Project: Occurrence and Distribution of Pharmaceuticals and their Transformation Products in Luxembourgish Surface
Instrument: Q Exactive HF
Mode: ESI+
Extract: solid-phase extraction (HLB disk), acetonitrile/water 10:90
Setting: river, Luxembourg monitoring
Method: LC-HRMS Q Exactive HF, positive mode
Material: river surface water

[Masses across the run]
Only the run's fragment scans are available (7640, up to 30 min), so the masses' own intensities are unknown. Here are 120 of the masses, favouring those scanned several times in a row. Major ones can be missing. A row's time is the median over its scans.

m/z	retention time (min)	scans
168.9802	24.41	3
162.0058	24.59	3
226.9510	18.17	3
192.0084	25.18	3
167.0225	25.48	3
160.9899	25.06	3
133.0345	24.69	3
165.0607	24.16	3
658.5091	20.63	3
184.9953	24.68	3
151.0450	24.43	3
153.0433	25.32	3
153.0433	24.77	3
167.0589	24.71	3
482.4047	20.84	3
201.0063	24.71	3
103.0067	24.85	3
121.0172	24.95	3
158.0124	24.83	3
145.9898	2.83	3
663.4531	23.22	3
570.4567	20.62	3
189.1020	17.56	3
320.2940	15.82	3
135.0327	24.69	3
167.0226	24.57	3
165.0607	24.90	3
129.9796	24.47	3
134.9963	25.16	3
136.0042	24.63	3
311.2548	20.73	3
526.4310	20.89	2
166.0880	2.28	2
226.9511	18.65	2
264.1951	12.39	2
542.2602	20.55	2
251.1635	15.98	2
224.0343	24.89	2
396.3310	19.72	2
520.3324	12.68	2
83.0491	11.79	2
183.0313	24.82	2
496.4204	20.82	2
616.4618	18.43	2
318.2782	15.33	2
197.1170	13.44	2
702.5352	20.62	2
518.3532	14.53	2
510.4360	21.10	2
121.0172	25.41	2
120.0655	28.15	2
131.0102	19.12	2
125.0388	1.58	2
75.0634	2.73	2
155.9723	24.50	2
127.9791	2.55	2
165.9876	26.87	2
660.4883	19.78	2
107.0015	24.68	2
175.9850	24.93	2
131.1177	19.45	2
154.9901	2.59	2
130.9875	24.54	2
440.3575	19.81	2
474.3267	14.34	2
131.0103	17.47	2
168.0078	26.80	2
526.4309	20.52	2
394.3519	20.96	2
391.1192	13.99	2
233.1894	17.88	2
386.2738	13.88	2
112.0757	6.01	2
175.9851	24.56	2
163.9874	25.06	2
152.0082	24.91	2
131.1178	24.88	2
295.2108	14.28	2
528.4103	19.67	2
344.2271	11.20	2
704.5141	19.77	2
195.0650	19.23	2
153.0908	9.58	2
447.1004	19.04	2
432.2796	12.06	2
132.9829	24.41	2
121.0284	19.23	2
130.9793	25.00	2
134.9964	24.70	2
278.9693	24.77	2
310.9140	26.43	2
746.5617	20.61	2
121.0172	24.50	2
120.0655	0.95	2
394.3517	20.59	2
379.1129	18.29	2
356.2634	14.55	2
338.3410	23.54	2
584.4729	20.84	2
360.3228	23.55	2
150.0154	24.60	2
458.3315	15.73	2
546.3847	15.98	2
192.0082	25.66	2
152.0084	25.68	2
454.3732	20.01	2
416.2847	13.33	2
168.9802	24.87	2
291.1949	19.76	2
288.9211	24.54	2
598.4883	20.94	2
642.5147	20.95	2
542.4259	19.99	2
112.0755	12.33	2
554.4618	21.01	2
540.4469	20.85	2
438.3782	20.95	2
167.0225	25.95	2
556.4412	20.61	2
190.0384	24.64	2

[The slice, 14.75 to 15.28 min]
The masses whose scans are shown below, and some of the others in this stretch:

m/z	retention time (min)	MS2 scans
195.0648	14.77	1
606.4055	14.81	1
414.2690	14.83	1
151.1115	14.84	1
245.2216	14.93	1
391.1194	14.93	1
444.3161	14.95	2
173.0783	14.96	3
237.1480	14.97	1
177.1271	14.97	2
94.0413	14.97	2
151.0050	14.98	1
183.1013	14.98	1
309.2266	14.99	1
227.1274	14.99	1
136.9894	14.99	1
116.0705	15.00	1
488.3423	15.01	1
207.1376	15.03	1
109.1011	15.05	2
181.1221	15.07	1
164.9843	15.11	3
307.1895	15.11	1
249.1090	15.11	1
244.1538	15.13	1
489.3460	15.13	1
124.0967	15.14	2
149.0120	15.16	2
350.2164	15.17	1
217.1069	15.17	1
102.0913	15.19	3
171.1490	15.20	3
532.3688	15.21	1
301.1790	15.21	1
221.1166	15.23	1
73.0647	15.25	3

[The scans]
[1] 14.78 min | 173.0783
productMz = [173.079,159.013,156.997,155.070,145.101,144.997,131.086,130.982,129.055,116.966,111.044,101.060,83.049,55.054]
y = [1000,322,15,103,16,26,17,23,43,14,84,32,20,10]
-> Ion formula probably C6H14NaO4+. This spectrum alone may not be enough to confirm it.

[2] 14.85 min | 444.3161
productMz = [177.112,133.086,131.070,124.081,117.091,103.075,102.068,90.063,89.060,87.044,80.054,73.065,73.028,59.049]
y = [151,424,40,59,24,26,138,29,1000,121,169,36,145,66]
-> Ion C20H46NO9+, likely [M+NH4]+ of C20H42O9; structure open. Estimated probability 0.96. Class: Organooxygen compounds.
Chance of each structure for C20H42O9 [M+NH4]+:
- CC(O)COC(C)COC(C)COC(C)COCCOCCOCCOCCO (in silico), p=12%
- CC(CO)OCC(C)OCC(C)OCC(C)OCCOCCOCCOCCO (in silico), p=9%
- none of these, p=79%
Peaks:
- 177.112 C8H17O4+
- 133.086 C6H13O3+
- 131.070 C6H11O3+
- 89.060 C4H9O2+
- 87.044 C4H7O2+
- 73.028 C3H5O2+
- 59.049 C3H7O+

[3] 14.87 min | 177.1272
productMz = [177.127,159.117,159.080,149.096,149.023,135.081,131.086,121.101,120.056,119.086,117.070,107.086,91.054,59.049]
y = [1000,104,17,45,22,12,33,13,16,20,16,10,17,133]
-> Composition C12H17O+; not identified further. Estimated probability 1.00.
Peaks:
- 177.127 C12H17O+ (precursor)
- 159.117 C12H15+ (loss of H2O)
- 149.096 C10H13O+ (loss of C2H4)
- 135.081 C9H11O+ (loss of C3H6)
- 131.086 C10H11+ (loss of C2H6O)
- 121.101 C9H13+ (loss of C3H4O)
- 119.086 C9H11+ (loss of C3H6O)
- 117.070 C9H9+ (loss of C3H8O)
- 107.086 C8H11+ (loss of C4H6O)
- 91.054 C7H7+ (loss of C5H10O)
- 59.049 C3H7O+

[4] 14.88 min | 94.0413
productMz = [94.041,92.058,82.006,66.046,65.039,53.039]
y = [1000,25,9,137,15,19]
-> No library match. No confident formula. Mass differences fit CO to 66.046. Low-mass fragments fit 65.039 C5H5+, 53.039 C4H5+.

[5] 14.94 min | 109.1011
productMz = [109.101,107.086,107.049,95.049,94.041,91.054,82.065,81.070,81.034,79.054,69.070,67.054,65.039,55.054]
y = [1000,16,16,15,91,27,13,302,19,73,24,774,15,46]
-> Composition C8H13+; not identified further. Estimated probability 1.00.
Peaks:
- 109.101 C8H13+ (precursor)
- 81.070 C6H9+ (loss of C2H4)
- 79.054 C6H7+ (loss of C2H6)
- 67.054 C5H7+ (loss of C3H6)
- 55.054 C4H7+ (loss of C4H6)

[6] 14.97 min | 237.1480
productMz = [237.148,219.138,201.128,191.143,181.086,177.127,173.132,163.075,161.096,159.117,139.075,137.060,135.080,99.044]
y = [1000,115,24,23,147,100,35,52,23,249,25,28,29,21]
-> Ion C14H21O3+, likely [M+H]+ of C14H20O3; structure open. Estimated probability 0.89.
Peaks:
- 237.148 C14H21O3+ (precursor)
- 219.138 C14H19O2+ (loss of H2O)
- 201.128 C14H17O+ (loss of 2 H2O)
- 191.143 C13H19O+ (loss of CH2O2)
- 181.086 C10H13O3+ (loss of C4H8)
- 177.127 C12H17O+ (loss of C2H4O2)
- 173.132 C13H17+ (loss of CH2O2 + H2O)
- 163.075 C10H11O2+ (loss of C4H10O)
- 161.096 C11H13O+ (loss of C3H8O2)
- 159.117 C12H15+ (loss of C2H6O3)
- 139.075 C8H11O2+ (loss of C6H10O)
- 137.060 C8H9O2+
- 135.080 C9H11O+
- 99.044 C5H7O2+

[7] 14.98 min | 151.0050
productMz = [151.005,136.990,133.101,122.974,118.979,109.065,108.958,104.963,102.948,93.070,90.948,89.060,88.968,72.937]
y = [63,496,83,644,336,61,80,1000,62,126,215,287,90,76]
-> Reads as inorganic or metal-containing ion. Estimated probability 0.80.

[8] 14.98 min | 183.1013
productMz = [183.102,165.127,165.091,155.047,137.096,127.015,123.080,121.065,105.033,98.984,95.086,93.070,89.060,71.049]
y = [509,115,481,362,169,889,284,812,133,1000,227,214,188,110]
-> Ion C10H15O3+, likely [M+H]+ of C10H14O3; structure open. Estimated probability 0.81.
Peaks:
- 183.102 C10H15O3+ (precursor)
- 165.091 C10H13O2+ (loss of H2O)
- 137.096 C9H13O+ (loss of CH2O2)
- 123.080 C8H11O+ (loss of C2H4O2)
- 121.065 C8H9O+ (loss of C2H6O2)
- 105.033 C7H5O+
- 95.086 C7H11+ (loss of C3H4O3)
- 93.070 C7H9+ (loss of C3H6O3)
- 89.060 C4H9O2+ (loss of C6H6O)
- 71.049 C4H7O+

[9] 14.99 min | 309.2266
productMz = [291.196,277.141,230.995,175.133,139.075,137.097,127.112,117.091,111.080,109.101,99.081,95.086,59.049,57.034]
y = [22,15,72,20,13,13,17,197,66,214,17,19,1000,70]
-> Ion formula probably C15H33O6+. Estimated probability 0.70. Class: Organooxygen compounds.
Peaks:
- 117.091 C6H13O2+
- 111.080 C7H11O+
- 109.101 C8H13+
- 59.049 C3H7O+
- 57.034 C3H5O+

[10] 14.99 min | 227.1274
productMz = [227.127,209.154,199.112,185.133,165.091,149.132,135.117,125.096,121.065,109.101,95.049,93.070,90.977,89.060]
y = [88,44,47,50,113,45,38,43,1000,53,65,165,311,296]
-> Tentatively 2-[2-(2-phenoxyethoxy)ethoxy]ethanol, OCCOCCOCCOc1ccccc1 (C12H18O4, [M+H]+). Estimated probability 0.58.
Chance of each structure for C12H18O4 [M+H]+:
- 2-[2-(2-phenoxyethoxy)ethoxy]ethanol, OCCOCCOCCOc1ccccc1, p=58%
- 2-[1-(2-phenoxyethoxy)ethoxy]ethanol, CC(OCCO)OCCOc1ccccc1, p=5%
- none of these, p=37%
Peaks:
- 227.127 C12H19O4+ (precursor)
- 165.091 C10H13O2+ (loss of C2H6O2)
- 149.132 C11H17+ (loss of CH2O4)
- 125.096 C8H13O+
- 121.065 C8H9O+
- 109.101 C8H13+
- 95.049 C6H7O+
- 93.070 C7H9+
- 89.060 C4H9O2+

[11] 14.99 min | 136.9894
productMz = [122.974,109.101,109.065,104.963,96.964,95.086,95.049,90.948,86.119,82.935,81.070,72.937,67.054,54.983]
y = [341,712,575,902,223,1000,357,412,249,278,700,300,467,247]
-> Reads as iron adduct ion (FeC2H9O3+). Estimated probability 0.97.

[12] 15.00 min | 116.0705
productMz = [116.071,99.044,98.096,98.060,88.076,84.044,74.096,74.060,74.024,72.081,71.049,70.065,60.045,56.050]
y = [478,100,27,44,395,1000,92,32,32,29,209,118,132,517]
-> Composition C5H10NO2+; not identified further. Estimated probability 1.00.
Peaks:
- 116.071 C5H10NO2+ (precursor)
- 99.044 C5H7O2+ (loss of NH3)
- 98.060 C5H8NO+ (loss of H2O)
- 88.076 C4H10NO+ (loss of CO)
- 84.044 C4H6NO+ (loss of CH4O)
- 71.049 C4H7O+ (loss of CH3NO)
- 70.065 C4H8N+ (loss of CH2O2)
- 60.045 C2H6NO+ (loss of C3H4O)
- 56.050 C3H6N+ (loss of C2H4O2)

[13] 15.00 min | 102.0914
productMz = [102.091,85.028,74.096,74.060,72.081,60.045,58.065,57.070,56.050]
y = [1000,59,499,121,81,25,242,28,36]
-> Composition C5H12NO+; not identified further. Estimated probability 1.00.
Peaks:
- 102.091 C5H12NO+ (precursor)
- 74.096 C4H12N+ (loss of CO)
- 74.060 C3H8NO+ (loss of C2H4)
- 72.081 C4H10N+ (loss of CH2O)
- 60.045 C2H6NO+ (loss of C3H6)
- 58.065 C3H8N+ (loss of C2H4O)
- 57.070 C4H9+ (loss of CH3NO)
- 56.050 C3H6N+ (loss of C2H6O)

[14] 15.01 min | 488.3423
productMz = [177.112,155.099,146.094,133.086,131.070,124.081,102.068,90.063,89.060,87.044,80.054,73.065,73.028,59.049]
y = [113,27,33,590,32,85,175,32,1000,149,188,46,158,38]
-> Ion C22H50NO10+, likely [M+NH4]+ of C22H46O10; structure open. Estimated probability 0.94.
Chance of each structure for C22H46O10 [M+NH4]+:
- CCCCC(O)COCCOCCOCCOCCOCCOCCOCCOCCO, p=17%
- CC(C)CC(O)COCCOCCOCCOCCOCCOCCOCCOCCO, p=4%
- CCC(C)C(O)COCCOCCOCCOCCOCCOCCOCCOCCO, p=4%
- CCCCOCCOCCOCCOCCOCCOCCOCCOCCOCCO, p=4%
- none of these, p=71%
Peaks:
- 177.112 C8H17O4+
- 133.086 C6H13O3+
- 89.060 C4H9O2+
- 87.044 C4H7O2+
- 73.065 C4H9O+
- 73.028 C3H5O2+

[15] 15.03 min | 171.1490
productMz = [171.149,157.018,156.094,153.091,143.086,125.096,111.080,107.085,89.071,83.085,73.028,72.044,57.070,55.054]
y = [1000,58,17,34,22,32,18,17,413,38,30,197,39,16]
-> Tentatively 3-Cyclohexyl-1,1-dimethylurea, CN(C)C(=O)NC1CCCCC1 or a related isomer (C9H18N2O, [M+H]+). Estimated probability 0.56.
Chance of each structure for C9H18N2O [M+H]+:
- 3-Cyclohexyl-1,1-dimethylurea, CN(C)C(=O)NC1CCCCC1, p=29%
- none of these, p=71%
Peaks:
- 171.149 C9H19N2O+ (precursor)
- 125.096 C8H13O+ (loss of CH6N2)
- 111.080 C7H11O+ (loss of C2H8N2)
- 107.085 C8H11+
- 89.071 C3H9N2O+ (loss of C6H10)
- 83.085 C6H11+ (loss of C3H8N2O)
- 72.044 C3H6NO+ (loss of C6H13N)
- 57.070 C4H9+

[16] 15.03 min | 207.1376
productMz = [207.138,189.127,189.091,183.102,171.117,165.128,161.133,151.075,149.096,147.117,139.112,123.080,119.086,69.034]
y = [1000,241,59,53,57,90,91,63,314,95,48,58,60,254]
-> Composition C13H19O2+; not identified further. Estimated probability 1.00.
Peaks:
- 207.138 C13H19O2+ (precursor)
- 189.127 C13H17O+ (loss of H2O)
- 171.117 C13H15+ (loss of 2 H2O)
- 165.128 C11H17O+ (loss of C2H2O)
- 161.133 C12H17+ (loss of CH2O2)
- 151.075 C9H11O2+ (loss of C4H8)
- 149.096 C10H13O+ (loss of C3H6O)
- 147.117 C11H15+ (loss of C2H4O2)
- 139.112 C9H15O+ (loss of C4H4O)
- 123.080 C8H11O+ (loss of C5H8O)
- 119.086 C9H11+ (loss of C4H8O2)
- 69.034 C4H5O+

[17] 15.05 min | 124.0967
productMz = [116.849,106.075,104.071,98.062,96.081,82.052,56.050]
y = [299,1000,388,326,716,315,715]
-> Ion formula probably C4H14NO3+. A better scan would help confirm this.

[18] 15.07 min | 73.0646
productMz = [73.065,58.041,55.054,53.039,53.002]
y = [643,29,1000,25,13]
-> Ion C4H9O+, likely [M+H]+ of C4H8O; structure open. Estimated probability 0.95. Class: Organooxygen compounds.
Chance of each structure for C4H8O [M+H]+:
- Butanone, CCC(C)=O, p=47%
- 2-methylpropanal, CC(C)C=O, p=11%
- none of these, p=42%
Peaks:
- 73.065 C4H9O+ (precursor)
- 55.054 C4H7+ (loss of H2O)

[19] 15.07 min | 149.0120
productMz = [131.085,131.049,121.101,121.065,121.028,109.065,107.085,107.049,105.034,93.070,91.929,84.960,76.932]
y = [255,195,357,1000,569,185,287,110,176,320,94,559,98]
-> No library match. No confident formula.

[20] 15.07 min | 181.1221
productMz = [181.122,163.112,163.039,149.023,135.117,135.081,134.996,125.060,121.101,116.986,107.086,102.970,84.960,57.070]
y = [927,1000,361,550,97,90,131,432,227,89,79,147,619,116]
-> Ion C11H17O2+, likely [M+H]+ of C11H16O2; structure open.

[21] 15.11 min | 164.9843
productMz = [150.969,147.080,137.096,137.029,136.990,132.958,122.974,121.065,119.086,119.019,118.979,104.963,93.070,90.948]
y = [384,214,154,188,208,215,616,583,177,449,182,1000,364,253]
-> Reads as iron adduct ion (FeC3H9O4+). Estimated probability 0.97.

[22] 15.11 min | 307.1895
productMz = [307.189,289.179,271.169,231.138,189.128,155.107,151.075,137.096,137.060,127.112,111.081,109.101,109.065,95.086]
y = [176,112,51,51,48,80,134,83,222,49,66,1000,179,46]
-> Ion formula probably C18H27O4+. A better scan would help confirm this. Estimated probability 0.89.
Peaks:
- 307.189 C18H27O4+ (precursor)
- 289.179 C18H25O3+ (loss of H2O)
- 271.169 C18H23O2+ (loss of 2 H2O)
- 231.138 C15H19O2+ (loss of C3H8O2)
- 189.128 C13H17O+
- 155.107 C9H15O2+
- 151.075 C9H11O2+
- 137.096 C9H13O+
- 137.060 C8H9O2+
- 127.112 C8H15O+
- 111.081 C7H11O+
- 109.101 C8H13+
- 109.065 C7H9O+
- 95.086 C7H11+

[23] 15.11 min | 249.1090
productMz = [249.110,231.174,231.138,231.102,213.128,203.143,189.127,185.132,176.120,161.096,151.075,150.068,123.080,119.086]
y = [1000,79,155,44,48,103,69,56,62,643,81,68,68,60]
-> Ion formula probably C12H18NaO4+. Estimated probability 0.59.
Peaks:
- 249.110 C12H18NaO4+ (precursor)
- 161.096 C11H13O+
- 151.075 C9H11O2+ (loss of C3H7NaO2)
- 150.068 C9H10O2+•
- 123.080 C8H11O+
- 119.086 C9H11+

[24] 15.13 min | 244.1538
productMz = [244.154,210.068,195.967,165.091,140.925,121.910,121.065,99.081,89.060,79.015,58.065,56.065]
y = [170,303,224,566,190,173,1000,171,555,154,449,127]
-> Composition C12H22NO4+; not identified further. Estimated probability 0.91.
Peaks:
- 244.154 C12H22NO4+ (precursor)
- 165.091 C10H13O2+
- 121.065 C8H9O+
- 99.081 C6H11O+
- 89.060 C4H9O2+
- 58.065 C3H8N+

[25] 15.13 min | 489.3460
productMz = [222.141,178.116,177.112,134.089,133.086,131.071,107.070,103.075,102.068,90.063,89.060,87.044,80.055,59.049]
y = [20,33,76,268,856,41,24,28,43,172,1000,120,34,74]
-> Ion formula probably C22H50NO10+. What was isolated is the M+1 isotope of that ion. Estimated probability 0.78.

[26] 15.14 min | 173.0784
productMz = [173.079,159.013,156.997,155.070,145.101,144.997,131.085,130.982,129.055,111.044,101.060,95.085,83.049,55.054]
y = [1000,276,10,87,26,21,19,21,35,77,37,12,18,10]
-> Ion formula probably C6H14NaO4+. This spectrum alone may not be enough to confirm it.

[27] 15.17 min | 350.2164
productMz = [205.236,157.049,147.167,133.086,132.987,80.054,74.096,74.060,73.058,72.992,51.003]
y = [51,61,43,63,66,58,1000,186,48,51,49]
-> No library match. Ranked ion formulas (unconfirmed): C16H32NO7+, score 0.26. Low-mass fragments fit 74.096 C4H12N+, 74.060 C3H8NO+, 72.992 C2HO3+.

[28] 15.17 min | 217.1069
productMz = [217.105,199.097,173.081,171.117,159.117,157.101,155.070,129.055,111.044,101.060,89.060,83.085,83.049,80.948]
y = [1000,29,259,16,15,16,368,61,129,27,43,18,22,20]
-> Tentatively Lactone G (AA-DEG), O=C1CCCCC(=O)OCCOCCO1 or a related isomer (C10H16O5, [M+H]+). Estimated probability 0.61.
Chance of each structure for C10H16O5 [M+H]+:
- Lactone G (AA-DEG), O=C1CCCCC(=O)OCCOCCO1, p=46%
- none of these, p=54%
Peaks:
- 217.105 C10H17O5+ (precursor)
- 199.097 C10H15O4+ (loss of H2O)
- 173.081 C8H13O4+ (loss of C2H4O)
- 155.070 C8H11O3+ (loss of C2H6O2)
- 129.055 C6H9O3+ (loss of C4H8O2)
- 111.044 C6H7O2+
- 101.060 C5H9O2+
- 89.060 C4H9O2+
- 83.085 C6H11+
- 83.049 C5H7O+

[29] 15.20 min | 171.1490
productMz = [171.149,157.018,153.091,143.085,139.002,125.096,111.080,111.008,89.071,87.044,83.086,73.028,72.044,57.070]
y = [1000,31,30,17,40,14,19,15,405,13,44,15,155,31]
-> Tentatively 3-Cyclohexyl-1,1-dimethylurea, CN(C)C(=O)NC1CCCCC1 (C9H18N2O, [M+H]+). Estimated probability 0.64.
Chance of each structure for C9H18N2O [M+H]+:
- 3-Cyclohexyl-1,1-dimethylurea, CN(C)C(=O)NC1CCCCC1, p=64%
- none of these, p=36%
Peaks:
- 171.149 C9H19N2O+ (precursor)
- 111.080 C7H11O+ (loss of C2H8N2)
- 89.071 C3H9N2O+ (loss of C6H10)
- 83.086 C6H11+ (loss of C3H8N2O)
- 72.044 C3H6NO+ (loss of C6H13N)
- 57.070 C4H9+

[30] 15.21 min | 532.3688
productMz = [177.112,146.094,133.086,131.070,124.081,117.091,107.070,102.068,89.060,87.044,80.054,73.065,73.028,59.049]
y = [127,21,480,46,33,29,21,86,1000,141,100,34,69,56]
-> Ion C24H54NO11+, likely [M+NH4]+ of C24H50O11; structure open. Estimated probability 0.94. Class: Organooxygen compounds.
Chance of each structure for C24H50O11 [M+NH4]+:
- CC(CO)OCC(C)OCC(C)OCC(C)OCCOCCOCCOCCOCCOCCO (in silico), p=8%
- CCCCOCCOCCOCCOCCOCCOCCOCCOCCOCCOCCO, p=8%
- CCC(C)OCCOCCOCCOCCOCCOCCOCCOCCOCCOCCO, p=4%
- none of these, p=80%
Peaks:
- 177.112 C8H17O4+
- 133.086 C6H13O3+
- 131.070 C6H11O3+
- 89.060 C4H9O2+
- 87.044 C4H7O2+
- 73.028 C3H5O2+
- 59.049 C3H7O+

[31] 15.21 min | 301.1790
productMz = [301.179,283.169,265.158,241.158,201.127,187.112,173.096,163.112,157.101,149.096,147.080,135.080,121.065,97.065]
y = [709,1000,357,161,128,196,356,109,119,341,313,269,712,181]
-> Ion C19H25O3+, likely [M+H]+ of C19H24O3; structure open. Estimated probability 0.97. Class: Steroids and steroid derivatives.
Chance of each structure for C19H24O3 [M+H]+:
- CC12C=CC(=O)C=C1CCC1C2C(O)CC2(C)C(=O)CCC12, p=15%
- CC12C=CC(=O)CC1=CC(O)C1C2CCC2(C)C(=O)CCC12, p=4%
- CC12C=CC(=O)C=C1CCC1C2CC(O)C2(C)C(=O)CCC12, p=3%
- 14-Hydroxyandrosta-1,4-diene-3,17-dione, CC12C=CC(=O)C=C1CCC1C2CCC2(C)C(=O)CCC12O, p=3%
- none of these, p=75%
Peaks:
- 301.179 C19H25O3+ (precursor)
- 283.169 C19H23O2+ (loss of H2O)
- 265.158 C19H21O+ (loss of 2 H2O)
- 241.158 C17H21O+ (loss of C2H4O2)
- 201.127 C14H17O+
- 187.112 C13H15O+
- 173.096 C12H13O+
- 163.112 C11H15O+
- 157.101 C12H13+
- 149.096 C10H13O+
- 147.080 C10H11O+
- 135.080 C9H11O+
- 121.065 C8H9O+
- 97.065 C6H9O+

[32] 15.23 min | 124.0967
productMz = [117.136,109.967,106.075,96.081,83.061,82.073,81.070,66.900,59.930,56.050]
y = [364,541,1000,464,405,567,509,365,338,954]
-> Ion formula probably C4H14NO3+. A better scan would help confirm this.

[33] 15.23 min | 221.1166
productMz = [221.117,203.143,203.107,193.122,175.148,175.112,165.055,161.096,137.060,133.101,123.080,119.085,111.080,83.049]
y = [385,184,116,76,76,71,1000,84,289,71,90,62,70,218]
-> Ion C13H17O3+, likely [M+H]+ of C13H16O3; structure open. Estimated probability 0.82.
Peaks:
- 221.117 C13H17O3+ (precursor)
- 203.107 C13H15O2+ (loss of H2O)
- 193.122 C12H17O2+ (loss of CO)
- 175.112 C12H15O+ (loss of CH2O2)
- 165.055 C9H9O3+ (loss of C4H8)
- 161.096 C11H13O+ (loss of C2H4O2)
- 137.060 C8H9O2+ (loss of C5H8O)
- 133.101 C10H13+ (loss of C3H4O3)
- 123.080 C8H11O+ (loss of C5H6O2)
- 119.085 C9H11+
- 111.080 C7H11O+
- 83.049 C5H7O+

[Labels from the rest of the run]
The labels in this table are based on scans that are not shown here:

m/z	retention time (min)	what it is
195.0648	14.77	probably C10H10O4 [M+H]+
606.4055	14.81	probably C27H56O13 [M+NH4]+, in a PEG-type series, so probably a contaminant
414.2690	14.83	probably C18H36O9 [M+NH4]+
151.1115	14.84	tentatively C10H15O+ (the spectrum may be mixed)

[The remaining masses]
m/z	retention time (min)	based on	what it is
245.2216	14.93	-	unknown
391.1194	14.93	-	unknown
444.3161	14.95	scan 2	probably C20H42O9 [M+NH4]+, in a PEG-type series, so probably a contaminant
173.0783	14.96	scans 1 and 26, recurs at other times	tentatively C6H14NaO4+ (perhaps background, or a peak's tail)
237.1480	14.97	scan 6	probably C14H20O3 [M+H]+
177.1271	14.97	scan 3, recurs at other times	C12H17O+ (perhaps background, or a peak's tail)
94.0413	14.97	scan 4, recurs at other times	unknown (perhaps background, or a peak's tail)
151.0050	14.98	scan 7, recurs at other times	probably an inorganic or metal-containing ion (perhaps background, or a peak's tail)
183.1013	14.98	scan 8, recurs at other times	probably C10H14O3 [M+H]+ (perhaps background, or a peak's tail)
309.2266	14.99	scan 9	tentatively C15H33O6+
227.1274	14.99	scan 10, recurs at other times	tentatively 2-[2-(2-phenoxyethoxy)ethoxy]ethanol, C12H18O4 [M+H]+, usually a lab contaminant (perhaps background, or a peak's tail)
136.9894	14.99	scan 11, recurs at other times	probably an iron adduct ion (perhaps background, or a peak's tail)
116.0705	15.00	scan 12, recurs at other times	C5H10NO2+ (perhaps background, or a peak's tail)
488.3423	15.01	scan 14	probably C22H46O10 [M+NH4]+, in a PEG-type series, so probably a contaminant
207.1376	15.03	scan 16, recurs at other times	C13H19O2+ (perhaps background, or a peak's tail)
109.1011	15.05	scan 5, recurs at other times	C8H13+ (perhaps background, or a peak's tail)
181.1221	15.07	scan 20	probably C11H16O2 [M+H]+
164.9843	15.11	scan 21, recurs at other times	probably an iron adduct ion (perhaps background, or a peak's tail)
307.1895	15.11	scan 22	tentatively C18H27O4+
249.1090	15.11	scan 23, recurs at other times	tentatively C12H18NaO4+ (perhaps background, or a peak's tail)
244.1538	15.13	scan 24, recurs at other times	C12H22NO4+ (perhaps background, or a peak's tail)
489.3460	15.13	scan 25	perhaps an isotope peak of C22H50NO10+
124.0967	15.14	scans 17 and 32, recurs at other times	tentatively C4H14NO3+ (perhaps background, or a peak's tail)
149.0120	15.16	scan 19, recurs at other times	unknown (perhaps background, or a peak's tail)
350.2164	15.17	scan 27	unknown
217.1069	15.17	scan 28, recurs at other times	tentatively Lactone G (AA-DEG) or an isomer, C10H16O5 [M+H]+, usually a lab contaminant (perhaps background, or a peak's tail)
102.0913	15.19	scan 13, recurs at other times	C5H12NO+ (perhaps background, or a peak's tail)
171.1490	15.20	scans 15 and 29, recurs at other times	tentatively 3-Cyclohexyl-1,1-dimethylurea or an isomer, C9H18N2O [M+H]+ (perhaps background, or a peak's tail)
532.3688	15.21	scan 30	probably C24H50O11 [M+NH4]+, in a PEG-type series, so probably a contaminant
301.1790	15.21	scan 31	probably C19H24O3 [M+H]+
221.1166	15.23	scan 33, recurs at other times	probably C13H16O3 [M+H]+ (perhaps background, or a peak's tail)
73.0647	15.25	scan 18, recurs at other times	probably C4H8O [M+H]+ (perhaps background, or a peak's tail)